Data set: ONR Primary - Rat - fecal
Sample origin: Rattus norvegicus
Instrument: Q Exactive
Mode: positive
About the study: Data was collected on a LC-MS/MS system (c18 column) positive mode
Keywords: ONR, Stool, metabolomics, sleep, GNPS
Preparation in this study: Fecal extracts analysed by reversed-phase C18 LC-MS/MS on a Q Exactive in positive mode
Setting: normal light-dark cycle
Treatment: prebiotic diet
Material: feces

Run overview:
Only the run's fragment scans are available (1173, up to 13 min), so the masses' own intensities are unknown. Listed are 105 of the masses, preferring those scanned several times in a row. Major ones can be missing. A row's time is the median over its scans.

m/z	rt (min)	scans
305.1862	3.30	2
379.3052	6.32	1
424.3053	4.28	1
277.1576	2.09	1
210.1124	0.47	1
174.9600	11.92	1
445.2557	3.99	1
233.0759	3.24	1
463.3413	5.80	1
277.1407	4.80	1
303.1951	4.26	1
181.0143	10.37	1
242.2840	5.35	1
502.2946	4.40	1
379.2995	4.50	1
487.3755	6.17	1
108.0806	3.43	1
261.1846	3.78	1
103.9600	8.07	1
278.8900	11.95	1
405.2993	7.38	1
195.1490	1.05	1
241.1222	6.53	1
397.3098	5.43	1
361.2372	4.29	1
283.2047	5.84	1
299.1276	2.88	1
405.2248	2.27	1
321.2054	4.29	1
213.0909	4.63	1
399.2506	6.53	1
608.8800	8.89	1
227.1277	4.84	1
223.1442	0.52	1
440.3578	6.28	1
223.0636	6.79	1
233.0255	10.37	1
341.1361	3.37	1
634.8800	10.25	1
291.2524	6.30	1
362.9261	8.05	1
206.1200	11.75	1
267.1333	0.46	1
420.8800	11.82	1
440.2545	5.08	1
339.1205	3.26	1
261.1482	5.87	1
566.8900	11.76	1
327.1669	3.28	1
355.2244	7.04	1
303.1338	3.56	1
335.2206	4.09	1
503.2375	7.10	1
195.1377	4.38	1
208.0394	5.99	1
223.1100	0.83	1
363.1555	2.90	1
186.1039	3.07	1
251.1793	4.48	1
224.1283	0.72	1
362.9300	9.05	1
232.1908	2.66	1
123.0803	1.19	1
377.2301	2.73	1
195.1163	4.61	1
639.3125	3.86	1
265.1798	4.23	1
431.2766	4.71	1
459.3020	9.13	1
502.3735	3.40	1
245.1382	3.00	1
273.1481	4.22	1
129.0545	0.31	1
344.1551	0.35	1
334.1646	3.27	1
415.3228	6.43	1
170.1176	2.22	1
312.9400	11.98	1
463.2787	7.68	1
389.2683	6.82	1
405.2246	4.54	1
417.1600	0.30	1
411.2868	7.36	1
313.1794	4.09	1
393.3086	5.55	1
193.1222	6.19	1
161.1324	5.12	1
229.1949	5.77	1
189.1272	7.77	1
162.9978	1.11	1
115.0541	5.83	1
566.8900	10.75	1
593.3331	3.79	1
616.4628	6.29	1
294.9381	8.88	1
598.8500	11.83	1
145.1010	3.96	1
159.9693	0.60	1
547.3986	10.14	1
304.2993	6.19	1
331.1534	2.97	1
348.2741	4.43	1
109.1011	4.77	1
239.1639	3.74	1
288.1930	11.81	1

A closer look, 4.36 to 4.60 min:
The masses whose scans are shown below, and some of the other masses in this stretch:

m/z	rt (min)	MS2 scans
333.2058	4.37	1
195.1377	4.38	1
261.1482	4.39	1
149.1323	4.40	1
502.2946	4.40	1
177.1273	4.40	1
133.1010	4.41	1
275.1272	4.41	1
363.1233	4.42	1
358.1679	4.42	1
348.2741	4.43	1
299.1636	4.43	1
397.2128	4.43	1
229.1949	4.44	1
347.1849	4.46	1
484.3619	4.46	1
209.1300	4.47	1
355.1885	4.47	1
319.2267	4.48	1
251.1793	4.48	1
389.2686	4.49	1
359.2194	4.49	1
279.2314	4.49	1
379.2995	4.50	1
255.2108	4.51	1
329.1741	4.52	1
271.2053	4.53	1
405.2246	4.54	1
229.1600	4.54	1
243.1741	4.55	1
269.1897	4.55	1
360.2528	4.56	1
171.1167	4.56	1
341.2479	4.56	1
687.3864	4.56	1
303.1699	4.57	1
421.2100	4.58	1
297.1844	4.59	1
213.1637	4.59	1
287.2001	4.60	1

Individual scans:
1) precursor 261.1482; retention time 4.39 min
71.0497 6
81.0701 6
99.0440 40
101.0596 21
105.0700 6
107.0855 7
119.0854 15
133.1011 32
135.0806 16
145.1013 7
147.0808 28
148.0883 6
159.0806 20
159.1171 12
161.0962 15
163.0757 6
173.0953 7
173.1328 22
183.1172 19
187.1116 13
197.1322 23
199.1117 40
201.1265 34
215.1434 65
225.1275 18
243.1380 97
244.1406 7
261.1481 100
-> The ion is C16H21O3+.
Peak assignments: 261.1481 = C16H21O3+ (precursor) | 243.1380 = C16H19O2+ (H2O lost) | 225.1275 = C16H17O+ (2 H2O lost) | 215.1434 = C15H19O+ (CH2O2 lost) | 199.1117 = C14H15O+ (C2H6O2 lost) | 197.1322 = C15H17+ (CH2O2 + H2O lost) | 187.1116 = C13H15O+ (C3H6O2 lost) | 183.1172 = C14H15+ (C2H6O3 lost) | 173.1328 = C13H17+ (C3H4O3 lost) | 173.0953 = C12H13O+ (C4H8O2 lost) | 163.0757 = C10H11O2+ (C6H10O lost) | 161.0962 = C11H13O+ | 159.1171 = C12H15+ | 159.0806 = C11H11O+ | 147.0808 = C10H11O+ | 145.1013 = C11H13+ | 135.0806 = C9H11O+ | 133.1011 = C10H13+ | 119.0854 = C9H11+ | 107.0855 = C8H11+ | 105.0700 = C8H9+ | 101.0596 = C5H9O2+ | 99.0440 = C5H7O2+ | 81.0701 = C6H9+ | 71.0497 = C4H7O+

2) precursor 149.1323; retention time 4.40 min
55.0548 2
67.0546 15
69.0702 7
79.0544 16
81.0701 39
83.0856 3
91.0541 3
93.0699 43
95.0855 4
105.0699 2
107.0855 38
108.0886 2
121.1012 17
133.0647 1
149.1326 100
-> The ion is C11H17+.
Peak assignments: 149.1326 = C11H17+ (precursor) | 121.1012 = C9H13+ (C2H4 lost) | 107.0855 = C8H11+ (C3H6 lost) | 105.0699 = C8H9+ (C3H8 lost) | 95.0855 = C7H11+ (C4H6 lost) | 93.0699 = C7H9+ (C4H8 lost) | 91.0541 = C7H7+ (C4H10 lost) | 83.0856 = C6H11+ (C5H6 lost) | 81.0701 = C6H9+ (C5H8 lost) | 79.0544 = C6H7+ (C5H10 lost) | 69.0702 = C5H9+ (C6H8 lost) | 67.0546 = C5H7+ (C6H10 lost) | 55.0548 = C4H7+ (C7H10 lost)

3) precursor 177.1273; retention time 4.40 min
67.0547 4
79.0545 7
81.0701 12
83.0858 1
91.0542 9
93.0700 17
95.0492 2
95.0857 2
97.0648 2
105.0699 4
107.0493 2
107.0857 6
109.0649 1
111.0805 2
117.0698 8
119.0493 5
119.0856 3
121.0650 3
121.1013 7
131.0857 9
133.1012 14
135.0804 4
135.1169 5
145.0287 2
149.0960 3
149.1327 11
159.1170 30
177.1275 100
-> The ion is C12H17O+.
Peak assignments: 177.1275 = C12H17O+ (precursor) | 159.1170 = C12H15+ (H2O lost) | 149.1327 = C11H17+ (CO lost) | 149.0960 = C10H13O+ (C2H4 lost) | 135.1169 = C10H15+ (C2H2O lost) | 135.0804 = C9H11O+ (C3H6 lost) | 133.1012 = C10H13+ (C2H4O lost) | 131.0857 = C10H11+ (C2H6O lost) | 121.1013 = C9H13+ (C3H4O lost) | 121.0650 = C8H9O+ (C4H8 lost) | 119.0856 = C9H11+ (C3H6O lost) | 119.0493 = C8H7O+ (C4H10 lost) | 117.0698 = C9H9+ (C3H8O lost) | 111.0805 = C7H11O+ (C5H6 lost) | 109.0649 = C7H9O+ (C5H8 lost) | 107.0857 = C8H11+ (C4H6O lost) | 107.0493 = C7H7O+ (C5H10 lost) | 105.0699 = C8H9+ (C4H8O lost) | 97.0648 = C6H9O+ (C6H8 lost) | 95.0857 = C7H11+ (C5H6O lost) | 95.0492 = C6H7O+ (C6H10 lost) | 93.0700 = C7H9+ (C5H8O lost) | 91.0542 = C7H7+ (C5H10O lost) | 83.0858 = C6H11+ (C6H6O lost) | 81.0701 = C6H9+ (C6H8O lost) | 79.0545 = C6H7+ (C6H10O lost) | 67.0547 = C5H7+

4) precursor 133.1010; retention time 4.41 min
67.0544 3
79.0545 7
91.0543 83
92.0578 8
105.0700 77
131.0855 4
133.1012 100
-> The ion is C10H13+.
Peak assignments: 133.1012 = C10H13+ (precursor) | 105.0700 = C8H9+ (C2H4 lost) | 91.0543 = C7H7+ (C3H6 lost) | 79.0545 = C6H7+ (C4H6 lost) | 67.0544 = C5H7+ (C5H6 lost)

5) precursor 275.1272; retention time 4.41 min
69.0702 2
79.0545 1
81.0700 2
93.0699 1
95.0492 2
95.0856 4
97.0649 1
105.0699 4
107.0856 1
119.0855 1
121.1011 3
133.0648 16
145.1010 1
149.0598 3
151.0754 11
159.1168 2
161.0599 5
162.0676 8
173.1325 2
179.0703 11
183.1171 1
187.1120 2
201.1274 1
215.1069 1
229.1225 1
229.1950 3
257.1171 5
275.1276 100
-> The ion is C16H19O4+.
Peak assignments: 275.1276 = C16H19O4+ (precursor) | 257.1171 = C16H17O3+ (H2O lost) | 229.1225 = C15H17O2+ (CH2O2 lost) | 215.1069 = C14H15O2+ (C2H4O2 lost) | 201.1274 = C14H17O+ (C2H2O3 lost) | 187.1120 = C13H15O+ (C3H4O3 lost) | 183.1171 = C14H15+ (C2H4O4 lost) | 179.0703 = C10H11O3+ (C6H8O lost) | 173.1325 = C13H17+ | 162.0676 = C10H10O2+• | 161.0599 = C10H9O2+ | 159.1168 = C12H15+ | 151.0754 = C9H11O2+ | 149.0598 = C9H9O2+ | 145.1010 = C11H13+ | 133.0648 = C9H9O+ | 121.1011 = C9H13+ | 119.0855 = C9H11+ | 107.0856 = C8H11+ | 105.0699 = C8H9+ | 97.0649 = C6H9O+ | 95.0856 = C7H11+ | 95.0492 = C6H7O+ | 93.0699 = C7H9+ | 81.0700 = C6H9+ | 79.0545 = C6H7+ | 69.0702 = C5H9+

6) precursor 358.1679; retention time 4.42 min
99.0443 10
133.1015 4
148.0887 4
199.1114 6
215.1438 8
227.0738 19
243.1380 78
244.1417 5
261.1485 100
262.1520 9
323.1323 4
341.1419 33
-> The ion is C17H28NO5S+.
Peak assignments: 341.1419 = C17H25O5S+ (NH3 lost) | 261.1485 = C16H21O3+ | 243.1380 = C16H19O2+ | 227.0738 = C11H15O3S+ | 215.1438 = C15H19O+ | 199.1114 = C14H15O+ | 99.0443 = C5H7O2+

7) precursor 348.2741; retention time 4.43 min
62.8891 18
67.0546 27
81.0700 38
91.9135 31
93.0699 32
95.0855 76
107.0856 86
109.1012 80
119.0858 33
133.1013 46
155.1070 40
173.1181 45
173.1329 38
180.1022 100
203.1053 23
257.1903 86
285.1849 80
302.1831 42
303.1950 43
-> Ion formula probably C18H38NO5+.
Peak assignments: 180.1022 = C10H14NO2+ | 173.1329 = C13H17+ | 173.1181 = C9H17O3+ | 155.1070 = C9H15O2+ | 133.1013 = C10H13+ | 119.0858 = C9H11+ | 109.1012 = C8H13+ | 107.0856 = C8H11+ | 95.0855 = C7H11+ | 93.0699 = C7H9+ | 81.0700 = C6H9+ | 67.0546 = C5H7+

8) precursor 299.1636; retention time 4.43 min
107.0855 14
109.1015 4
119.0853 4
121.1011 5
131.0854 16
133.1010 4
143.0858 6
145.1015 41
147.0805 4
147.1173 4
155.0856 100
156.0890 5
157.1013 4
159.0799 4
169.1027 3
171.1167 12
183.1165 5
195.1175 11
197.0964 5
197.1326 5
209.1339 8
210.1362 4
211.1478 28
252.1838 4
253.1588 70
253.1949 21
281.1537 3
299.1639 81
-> The ion is C19H23O3+.
Peak assignments: 299.1639 = C19H23O3+ (precursor) | 253.1588 = C18H21O+ (CH2O2 lost) | 211.1478 = C16H19+ (C3H4O3 lost) | 197.1326 = C15H17+ | 197.0964 = C14H13O+ | 195.1175 = C15H15+ | 183.1165 = C14H15+ | 171.1167 = C13H15+ | 157.1013 = C12H13+ | 155.0856 = C12H11+ | 147.1173 = C11H15+ | 145.1015 = C11H13+ | 143.0858 = C11H11+ | 131.0854 = C10H11+ | 121.1011 = C9H13+ | 109.1015 = C8H13+ | 107.0855 = C8H11+

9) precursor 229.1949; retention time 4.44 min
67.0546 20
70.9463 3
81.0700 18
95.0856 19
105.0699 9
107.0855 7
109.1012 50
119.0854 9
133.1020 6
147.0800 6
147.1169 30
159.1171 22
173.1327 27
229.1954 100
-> Ion formula probably C17H25+.
Peak assignments: 229.1954 = C17H25+ (precursor) | 173.1327 = C13H17+ (C4H8 lost) | 159.1171 = C12H15+ (C5H10 lost) | 147.1169 = C11H15+ (C6H10 lost) | 133.1020 = C10H13+ (C7H12 lost) | 119.0854 = C9H11+ | 109.1012 = C8H13+ | 107.0855 = C8H11+ | 105.0699 = C8H9+ | 95.0856 = C7H11+ | 81.0700 = C6H9+ | 67.0546 = C5H7+

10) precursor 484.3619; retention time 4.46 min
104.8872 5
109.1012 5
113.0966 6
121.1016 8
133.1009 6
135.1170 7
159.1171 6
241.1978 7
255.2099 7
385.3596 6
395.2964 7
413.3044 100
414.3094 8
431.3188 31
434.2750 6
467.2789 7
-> C27H50NO6+; most likely C27H46O6 as [M+NH4]+. No structure assigned. Likely class: Steroids and steroid derivatives.
Peak assignments: 413.3044 = C27H41O3+ | 395.2964 = C27H39O2+ | 255.2099 = C19H27+ | 159.1171 = C12H15+ | 135.1170 = C10H15+ | 133.1009 = C10H13+ | 121.1016 = C9H13+ | 113.0966 = C7H13O+ | 109.1012 = C8H13+
Possible structures for C27H46O6 [M+NH4]+ (probability): 24% CC(CCC(O)C(C)C(=O)O)C1CCC2C3C(O)CC4CC(O)CCC4(C)C3CC(O)C12C | 13% CC(CCCC(CO)C(=O)O)C1CCC2C3C(O)CC4CC(O)CCC4(C)C3CC(O)C12C | 4% CC(CC(O)CC(C)C1CCC2C3C(O)CC4CC(O)CCC4(C)C3CC(O)C12C)C(=O)O | 3% CC(CCCC(C)C1CCC2C3C(O)CC4CC(O)C(O)CC4(C)C3CC(O)C12C)C(=O)O | 56% none of these

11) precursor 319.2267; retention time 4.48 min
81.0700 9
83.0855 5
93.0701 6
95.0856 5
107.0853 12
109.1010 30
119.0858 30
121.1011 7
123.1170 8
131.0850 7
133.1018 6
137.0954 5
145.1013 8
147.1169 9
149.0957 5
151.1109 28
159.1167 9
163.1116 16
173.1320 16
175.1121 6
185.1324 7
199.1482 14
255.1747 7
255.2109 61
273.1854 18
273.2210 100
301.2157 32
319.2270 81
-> The ion is C20H31O3+. Likely class: Prenol lipids.
Peak assignments: 319.2270 = C20H31O3+ (precursor) | 301.2157 = C20H29O2+ (H2O lost) | 273.2210 = C19H29O+ (CH2O2 lost) | 273.1854 = C18H25O2+ (C2H6O lost) | 255.2109 = C19H27+ (CH2O2 + H2O lost) | 255.1747 = C18H23O+ | 199.1482 = C15H19+ | 185.1324 = C14H17+ | 175.1121 = C12H15O+ | 173.1320 = C13H17+ | 163.1116 = C11H15O+ | 159.1167 = C12H15+ | 151.1109 = C10H15O+ | 149.0957 = C10H13O+ | 147.1169 = C11H15+ | 145.1013 = C11H13+ | 137.0954 = C9H13O+ | 133.1018 = C10H13+ | 131.0850 = C10H11+ | 123.1170 = C9H15+ | 121.1011 = C9H13+ | 119.0858 = C9H11+ | 109.1010 = C8H13+ | 107.0853 = C8H11+ | 95.0856 = C7H11+ | 93.0701 = C7H9+ | 83.0855 = C6H11+ | 81.0700 = C6H9+

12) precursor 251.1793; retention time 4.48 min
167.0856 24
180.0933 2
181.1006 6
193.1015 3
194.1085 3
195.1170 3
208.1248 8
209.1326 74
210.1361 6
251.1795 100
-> The ion is C19H23+.
Peak assignments: 251.1795 = C19H23+ (precursor) | 209.1326 = C16H17+ (C3H6 lost) | 208.1248 = C16H16+• | 195.1170 = C15H15+ (C4H8 lost) | 193.1015 = C15H13+ (C4H10 lost) | 181.1006 = C14H13+ (C5H10 lost) | 167.0856 = C13H11+ (C6H12 lost)

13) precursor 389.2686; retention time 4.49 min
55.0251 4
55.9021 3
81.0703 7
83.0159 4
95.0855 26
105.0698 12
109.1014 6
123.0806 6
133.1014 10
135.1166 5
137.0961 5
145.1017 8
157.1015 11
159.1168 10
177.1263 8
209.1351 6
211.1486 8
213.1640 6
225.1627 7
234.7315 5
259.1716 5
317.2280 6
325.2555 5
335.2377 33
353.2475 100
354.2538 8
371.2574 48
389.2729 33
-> The ion is C24H37O4+. Likely class: Steroids and steroid derivatives.
Peak assignments: 389.2729 = C24H37O4+ (precursor) | 371.2574 = C24H35O3+ (H2O lost) | 353.2475 = C24H33O2+ (2 H2O lost) | 335.2377 = C24H31O+ (3 H2O lost) | 317.2280 = C24H29+ | 213.1640 = C16H21+ | 211.1486 = C16H19+ | 159.1168 = C12H15+ | 157.1015 = C12H13+ | 145.1017 = C11H13+ | 137.0961 = C9H13O+ | 135.1166 = C10H15+ | 133.1014 = C10H13+ | 123.0806 = C8H11O+ | 109.1014 = C8H13+ | 105.0698 = C8H9+ | 95.0855 = C7H11+ | 81.0703 = C6H9+

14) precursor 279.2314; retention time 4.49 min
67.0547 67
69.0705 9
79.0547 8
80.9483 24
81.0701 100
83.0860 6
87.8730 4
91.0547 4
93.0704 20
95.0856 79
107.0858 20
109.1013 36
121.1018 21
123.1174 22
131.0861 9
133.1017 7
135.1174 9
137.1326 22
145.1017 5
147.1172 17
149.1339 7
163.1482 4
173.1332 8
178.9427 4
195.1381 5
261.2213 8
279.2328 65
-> The ion is C18H31O2+. Likely class: Fatty Acyls.
Peak assignments: 279.2328 = C18H31O2+ (precursor) | 261.2213 = C18H29O+ (H2O lost) | 195.1381 = C12H19O2+ (C6H12 lost) | 163.1482 = C12H19+ | 147.1172 = C11H15+ | 145.1017 = C11H13+ | 137.1326 = C10H17+ | 135.1174 = C10H15+ | 133.1017 = C10H13+ | 131.0861 = C10H11+ | 123.1174 = C9H15+ | 121.1018 = C9H13+ | 109.1013 = C8H13+ | 107.0858 = C8H11+ | 95.0856 = C7H11+ | 93.0704 = C7H9+ | 83.0860 = C6H11+ | 81.0701 = C6H9+ | 79.0547 = C6H7+ | 69.0705 = C5H9+ | 67.0547 = C5H7+

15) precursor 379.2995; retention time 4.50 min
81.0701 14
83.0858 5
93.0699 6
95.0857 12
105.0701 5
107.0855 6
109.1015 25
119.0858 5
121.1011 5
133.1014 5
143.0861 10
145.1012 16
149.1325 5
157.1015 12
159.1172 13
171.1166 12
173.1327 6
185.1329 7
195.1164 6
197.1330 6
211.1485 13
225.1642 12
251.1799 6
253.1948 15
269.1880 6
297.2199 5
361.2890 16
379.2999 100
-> The ion is C27H39O+.
Peak assignments: 379.2999 = C27H39O+ (precursor) | 361.2890 = C27H37+ (H2O lost) | 253.1948 = C19H25+ | 251.1799 = C19H23+ | 225.1642 = C17H21+ | 211.1485 = C16H19+ | 197.1330 = C15H17+ | 195.1164 = C15H15+ | 185.1329 = C14H17+ | 173.1327 = C13H17+ | 171.1166 = C13H15+ | 159.1172 = C12H15+ | 157.1015 = C12H13+ | 149.1325 = C11H17+ | 145.1012 = C11H13+ | 143.0861 = C11H11+ | 133.1014 = C10H13+ | 121.1011 = C9H13+ | 119.0858 = C9H11+ | 109.1015 = C8H13+ | 107.0855 = C8H11+ | 105.0701 = C8H9+ | 95.0857 = C7H11+ | 93.0699 = C7H9+ | 83.0858 = C6H11+ | 81.0701 = C6H9+

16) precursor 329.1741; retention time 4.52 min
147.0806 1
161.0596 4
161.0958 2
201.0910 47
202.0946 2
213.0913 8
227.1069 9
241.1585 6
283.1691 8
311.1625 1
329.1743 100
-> The ion is C20H25O4+. Likely class: Prenol lipids.
Peak assignments: 329.1743 = C20H25O4+ (precursor) | 283.1691 = C19H23O2+ (CH2O2 lost) | 241.1585 = C17H21O+ (C3H4O3 lost) | 227.1069 = C15H15O2+ | 213.0913 = C14H13O2+ | 201.0910 = C13H13O2+ | 161.0596 = C10H9O2+

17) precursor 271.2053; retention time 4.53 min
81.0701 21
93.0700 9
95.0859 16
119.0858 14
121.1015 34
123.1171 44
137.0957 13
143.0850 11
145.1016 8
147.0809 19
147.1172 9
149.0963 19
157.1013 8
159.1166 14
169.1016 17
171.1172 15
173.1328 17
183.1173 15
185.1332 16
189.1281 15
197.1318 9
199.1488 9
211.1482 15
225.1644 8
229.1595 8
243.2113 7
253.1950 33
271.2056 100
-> The ion is C19H27O+.
Peak assignments: 271.2056 = C19H27O+ (precursor) | 253.1950 = C19H25+ (H2O lost) | 243.2113 = C18H27+ (CO lost) | 229.1595 = C16H21O+ (C3H6 lost) | 225.1644 = C17H21+ (C2H6O lost) | 211.1482 = C16H19+ (C3H8O lost) | 199.1488 = C15H19+ (C4H8O lost) | 197.1318 = C15H17+ (C4H10O lost) | 189.1281 = C13H17O+ (C6H10 lost) | 185.1332 = C14H17+ (C5H10O lost) | 183.1173 = C14H15+ (C5H12O lost) | 173.1328 = C13H17+ (C6H10O lost) | 171.1172 = C13H15+ | 169.1016 = C13H13+ | 159.1166 = C12H15+ | 157.1013 = C12H13+ | 149.0963 = C10H13O+ | 147.1172 = C11H15+ | 147.0809 = C10H11O+ | 145.1016 = C11H13+ | 143.0850 = C11H11+ | 137.0957 = C9H13O+ | 123.1171 = C9H15+ | 121.1015 = C9H13+ | 119.0858 = C9H11+ | 95.0859 = C7H11+ | 93.0700 = C7H9+ | 81.0701 = C6H9+

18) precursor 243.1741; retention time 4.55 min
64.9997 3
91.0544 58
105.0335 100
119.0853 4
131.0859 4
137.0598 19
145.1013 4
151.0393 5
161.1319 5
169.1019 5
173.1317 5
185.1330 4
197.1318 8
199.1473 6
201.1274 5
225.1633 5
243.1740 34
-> The ion is C17H23O+.
Peak assignments: 243.1740 = C17H23O+ (precursor) | 225.1633 = C17H21+ (H2O lost) | 201.1274 = C14H17O+ (C3H6 lost) | 199.1473 = C15H19+ (C2H4O lost) | 197.1318 = C15H17+ (C2H6O lost) | 185.1330 = C14H17+ (C3H6O lost) | 173.1317 = C13H17+ (C4H6O lost) | 169.1019 = C13H13+ (C4H10O lost) | 161.1319 = C12H17+ (C5H6O lost) | 105.0335 = C7H5O+ | 91.0544 = C7H7+

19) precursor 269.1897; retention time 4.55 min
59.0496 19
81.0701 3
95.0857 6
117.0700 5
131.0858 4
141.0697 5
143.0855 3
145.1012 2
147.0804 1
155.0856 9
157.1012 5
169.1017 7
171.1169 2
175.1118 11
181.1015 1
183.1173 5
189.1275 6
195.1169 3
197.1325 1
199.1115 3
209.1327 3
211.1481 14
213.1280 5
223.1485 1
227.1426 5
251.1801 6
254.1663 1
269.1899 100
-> The ion is C19H25O+.
Peak assignments: 269.1899 = C19H25O+ (precursor) | 251.1801 = C19H23+ (H2O lost) | 227.1426 = C16H19O+ (C3H6 lost) | 223.1485 = C17H19+ (C2H6O lost) | 213.1280 = C15H17O+ (C4H8 lost) | 211.1481 = C16H19+ (C3H6O lost) | 209.1327 = C16H17+ (C3H8O lost) | 199.1115 = C14H15O+ (C5H10 lost) | 197.1325 = C15H17+ (C4H8O lost) | 195.1169 = C15H15+ (C4H10O lost) | 189.1275 = C13H17O+ (C6H8 lost) | 183.1173 = C14H15+ (C5H10O lost) | 181.1015 = C14H13+ (C5H12O lost) | 175.1118 = C12H15O+ (C7H10 lost) | 171.1169 = C13H15+ (C6H10O lost) | 169.1017 = C13H13+ | 157.1012 = C12H13+ | 155.0856 = C12H11+ | 147.0804 = C10H11O+ | 145.1012 = C11H13+ | 143.0855 = C11H11+ | 141.0697 = C11H9+ | 131.0858 = C10H11+ | 117.0700 = C9H9+ | 95.0857 = C7H11+ | 81.0701 = C6H9+ | 59.0496 = C3H7O+

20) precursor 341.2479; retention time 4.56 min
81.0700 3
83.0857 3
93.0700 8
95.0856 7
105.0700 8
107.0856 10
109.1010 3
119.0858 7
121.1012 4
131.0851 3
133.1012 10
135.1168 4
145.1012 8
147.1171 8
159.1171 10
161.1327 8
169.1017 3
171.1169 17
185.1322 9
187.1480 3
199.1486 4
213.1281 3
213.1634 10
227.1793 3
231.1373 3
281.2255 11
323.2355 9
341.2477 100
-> The ion is C23H33O2+. Likely class: Steroids and steroid derivatives.
Peak assignments: 341.2477 = C23H33O2+ (precursor) | 281.2255 = C21H29+ (C2H4O2 lost) | 231.1373 = C15H19O2+ | 227.1793 = C17H23+ | 213.1634 = C16H21+ | 213.1281 = C15H17O+ | 199.1486 = C15H19+ | 187.1480 = C14H19+ | 185.1322 = C14H17+ | 171.1169 = C13H15+ | 169.1017 = C13H13+ | 161.1327 = C12H17+ | 159.1171 = C12H15+ | 147.1171 = C11H15+ | 145.1012 = C11H13+ | 135.1168 = C10H15+ | 133.1012 = C10H13+ | 131.0851 = C10H11+ | 121.1012 = C9H13+ | 119.0858 = C9H11+ | 109.1010 = C8H13+ | 107.0856 = C8H11+ | 105.0700 = C8H9+ | 95.0856 = C7H11+ | 93.0700 = C7H9+ | 83.0857 = C6H11+ | 81.0700 = C6H9+

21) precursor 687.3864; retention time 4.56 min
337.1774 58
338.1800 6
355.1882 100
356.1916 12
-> The ion is C40H56NaO8+.
Peak assignments: 355.1882 = C20H28NaO4+ | 337.1774 = C20H26NaO3+

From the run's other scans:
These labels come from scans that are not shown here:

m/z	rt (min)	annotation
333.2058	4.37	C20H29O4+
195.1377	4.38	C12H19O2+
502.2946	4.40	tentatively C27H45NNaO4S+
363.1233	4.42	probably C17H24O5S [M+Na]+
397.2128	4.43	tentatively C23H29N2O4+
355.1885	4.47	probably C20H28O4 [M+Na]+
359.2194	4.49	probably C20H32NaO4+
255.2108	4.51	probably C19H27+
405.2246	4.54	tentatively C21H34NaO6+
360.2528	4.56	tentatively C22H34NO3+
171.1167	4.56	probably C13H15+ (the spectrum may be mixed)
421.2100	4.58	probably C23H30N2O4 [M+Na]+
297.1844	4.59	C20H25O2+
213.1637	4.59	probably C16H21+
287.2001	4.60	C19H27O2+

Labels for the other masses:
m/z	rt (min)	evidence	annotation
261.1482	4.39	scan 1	C16H21O3+
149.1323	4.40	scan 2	C11H17+
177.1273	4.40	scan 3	C12H17O+
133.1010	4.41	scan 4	C10H13+
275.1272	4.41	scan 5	C16H19O4+
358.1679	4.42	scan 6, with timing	probably [M+NH4]+ of the molecule that gives 363.1233 (C17H24O5S)
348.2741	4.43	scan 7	tentatively C18H38NO5+
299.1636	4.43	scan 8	C19H23O3+
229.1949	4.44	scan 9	tentatively C17H25+
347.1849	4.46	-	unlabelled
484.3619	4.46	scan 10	probably C27H46O6 [M+NH4]+
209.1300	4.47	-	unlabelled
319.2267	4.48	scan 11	C20H31O3+
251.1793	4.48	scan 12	C19H23+
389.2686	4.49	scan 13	C24H37O4+
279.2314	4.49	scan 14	C18H31O2+
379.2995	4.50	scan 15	C27H39O+
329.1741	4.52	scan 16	C20H25O4+
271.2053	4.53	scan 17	C19H27O+
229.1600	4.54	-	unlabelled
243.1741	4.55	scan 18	C17H23O+
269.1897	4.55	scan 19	C19H25O+
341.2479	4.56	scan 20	C23H33O2+
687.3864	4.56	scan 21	C40H56NaO8+
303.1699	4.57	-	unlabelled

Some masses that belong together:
- At 4.42 min, 2 masses probably come from one molecule, C17H24O5S: 363.1233 [M+Na]+ and 358.1679 [M+NH4]+.